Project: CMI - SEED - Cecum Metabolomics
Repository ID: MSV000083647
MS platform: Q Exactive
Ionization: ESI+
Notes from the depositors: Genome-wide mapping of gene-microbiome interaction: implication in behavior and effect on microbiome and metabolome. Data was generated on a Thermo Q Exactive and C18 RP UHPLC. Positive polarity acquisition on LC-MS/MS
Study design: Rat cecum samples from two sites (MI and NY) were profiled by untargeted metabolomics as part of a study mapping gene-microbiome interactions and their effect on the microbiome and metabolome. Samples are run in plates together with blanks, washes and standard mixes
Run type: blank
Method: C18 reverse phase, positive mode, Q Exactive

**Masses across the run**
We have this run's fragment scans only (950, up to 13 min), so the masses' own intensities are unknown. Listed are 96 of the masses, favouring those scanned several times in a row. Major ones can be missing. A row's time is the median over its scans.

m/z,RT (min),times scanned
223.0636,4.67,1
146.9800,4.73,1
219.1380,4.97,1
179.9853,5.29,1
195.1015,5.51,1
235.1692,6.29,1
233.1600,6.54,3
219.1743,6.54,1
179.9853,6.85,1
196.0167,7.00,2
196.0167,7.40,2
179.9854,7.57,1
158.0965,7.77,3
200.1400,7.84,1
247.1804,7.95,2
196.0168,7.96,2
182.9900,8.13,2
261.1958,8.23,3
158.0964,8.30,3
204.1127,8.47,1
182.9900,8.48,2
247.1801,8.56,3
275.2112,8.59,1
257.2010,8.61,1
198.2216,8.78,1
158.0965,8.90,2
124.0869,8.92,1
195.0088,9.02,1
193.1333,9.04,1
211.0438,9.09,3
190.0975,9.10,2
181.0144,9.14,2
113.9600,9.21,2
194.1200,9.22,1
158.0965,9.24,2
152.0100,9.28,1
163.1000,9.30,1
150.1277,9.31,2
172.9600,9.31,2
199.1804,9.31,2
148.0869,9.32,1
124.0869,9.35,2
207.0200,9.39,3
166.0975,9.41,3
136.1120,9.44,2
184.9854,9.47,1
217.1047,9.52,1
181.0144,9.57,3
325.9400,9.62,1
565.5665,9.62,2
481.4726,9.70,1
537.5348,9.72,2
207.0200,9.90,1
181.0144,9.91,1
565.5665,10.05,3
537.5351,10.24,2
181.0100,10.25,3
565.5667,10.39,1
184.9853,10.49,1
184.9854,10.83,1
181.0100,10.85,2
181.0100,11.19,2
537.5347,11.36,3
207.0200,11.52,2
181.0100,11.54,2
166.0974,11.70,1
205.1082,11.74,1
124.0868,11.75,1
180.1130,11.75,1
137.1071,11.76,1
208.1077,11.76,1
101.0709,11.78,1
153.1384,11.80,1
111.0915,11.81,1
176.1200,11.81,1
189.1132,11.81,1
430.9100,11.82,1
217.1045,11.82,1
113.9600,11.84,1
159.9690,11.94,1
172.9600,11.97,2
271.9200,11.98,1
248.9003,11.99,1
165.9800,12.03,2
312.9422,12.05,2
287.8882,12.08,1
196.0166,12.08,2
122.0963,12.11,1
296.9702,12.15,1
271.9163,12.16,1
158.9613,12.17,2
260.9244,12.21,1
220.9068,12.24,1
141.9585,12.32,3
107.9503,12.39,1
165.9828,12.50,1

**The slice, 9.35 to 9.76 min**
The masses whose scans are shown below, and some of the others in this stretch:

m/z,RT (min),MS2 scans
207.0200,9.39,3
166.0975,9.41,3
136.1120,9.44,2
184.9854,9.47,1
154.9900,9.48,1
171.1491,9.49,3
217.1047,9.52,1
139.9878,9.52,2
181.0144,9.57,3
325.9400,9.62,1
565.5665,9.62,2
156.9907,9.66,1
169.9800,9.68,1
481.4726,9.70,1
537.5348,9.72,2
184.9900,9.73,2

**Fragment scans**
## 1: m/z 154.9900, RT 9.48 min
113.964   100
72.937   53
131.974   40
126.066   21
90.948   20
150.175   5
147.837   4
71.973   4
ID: Likely inorganic or metal-containing ion. Confidence 0.80.

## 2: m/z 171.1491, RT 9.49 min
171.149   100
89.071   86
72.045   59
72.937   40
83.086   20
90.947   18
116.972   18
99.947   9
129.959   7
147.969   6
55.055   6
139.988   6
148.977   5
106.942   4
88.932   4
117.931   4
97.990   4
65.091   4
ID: Tentatively 3-Cyclohexyl-1,1-dimethylurea, CN(C)C(=O)NC1CCCCC1 (C9H18N2O, [M+H]+). Confidence 0.58.
Candidates for C9H18N2O [M+H]+, with the chance of each:
  3-Cyclohexyl-1,1-dimethylurea, CN(C)C(=O)NC1CCCCC1 0.58
  something else 0.42
Peak formulas, by exact mass:
  171.149: precursor
  89.071: C3H9N2O+ (loss of C6H10)
  83.086: C6H11+ (loss of C3H8N2O)
  72.045: C3H6NO+ (loss of C6H13N)
  55.055: C4H7+

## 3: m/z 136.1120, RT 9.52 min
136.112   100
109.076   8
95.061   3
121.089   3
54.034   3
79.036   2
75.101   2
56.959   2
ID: The ion is C9H14N+.

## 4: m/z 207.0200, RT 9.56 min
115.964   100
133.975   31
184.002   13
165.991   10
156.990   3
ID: Likely inorganic or metal-containing ion. This scan alone may not settle the call. Confidence 0.78.

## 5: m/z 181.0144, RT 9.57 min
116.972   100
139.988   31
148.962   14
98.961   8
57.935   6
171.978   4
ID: Likely inorganic or metal-containing ion. Confidence 0.80.

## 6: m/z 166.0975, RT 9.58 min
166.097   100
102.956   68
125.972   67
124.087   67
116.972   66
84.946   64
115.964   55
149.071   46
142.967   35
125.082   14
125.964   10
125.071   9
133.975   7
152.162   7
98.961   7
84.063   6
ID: The ion is C8H12N3O+. This scan alone may not settle the call. Some main peaks are unassigned, so the spectrum may be mixed.

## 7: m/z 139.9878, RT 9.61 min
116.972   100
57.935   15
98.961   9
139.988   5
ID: Likely inorganic or metal-containing ion. Confidence 0.80.

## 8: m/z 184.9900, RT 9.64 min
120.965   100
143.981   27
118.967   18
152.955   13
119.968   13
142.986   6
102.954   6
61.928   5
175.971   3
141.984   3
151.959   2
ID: Likely inorganic or metal-containing ion. Confidence 0.80.

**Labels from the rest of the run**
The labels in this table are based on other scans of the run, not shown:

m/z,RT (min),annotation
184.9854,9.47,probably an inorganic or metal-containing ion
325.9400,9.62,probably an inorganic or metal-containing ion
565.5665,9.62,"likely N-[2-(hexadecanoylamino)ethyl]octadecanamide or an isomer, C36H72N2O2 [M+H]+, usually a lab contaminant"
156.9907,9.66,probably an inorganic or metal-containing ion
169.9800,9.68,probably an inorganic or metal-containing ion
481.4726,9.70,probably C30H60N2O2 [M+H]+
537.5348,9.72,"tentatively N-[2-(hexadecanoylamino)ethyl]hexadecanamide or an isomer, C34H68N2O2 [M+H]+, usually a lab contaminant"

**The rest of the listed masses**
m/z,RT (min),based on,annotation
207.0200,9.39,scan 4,probably an inorganic or metal-containing ion
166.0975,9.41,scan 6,probably C8H12N3O+ (the spectrum may be mixed)
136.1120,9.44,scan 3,probably C9H14N+
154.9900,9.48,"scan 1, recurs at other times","probably an inorganic or metal-containing ion (perhaps background, or a peak's tail)"
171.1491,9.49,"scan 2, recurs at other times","tentatively 3-Cyclohexyl-1,1-dimethylurea, C9H18N2O [M+H]+ (perhaps background, or a peak's tail)"
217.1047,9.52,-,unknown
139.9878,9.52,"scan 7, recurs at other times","probably an inorganic or metal-containing ion (perhaps background, or a peak's tail)"
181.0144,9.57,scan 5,probably an inorganic or metal-containing ion
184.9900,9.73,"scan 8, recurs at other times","probably an inorganic or metal-containing ion (perhaps background, or a peak's tail)"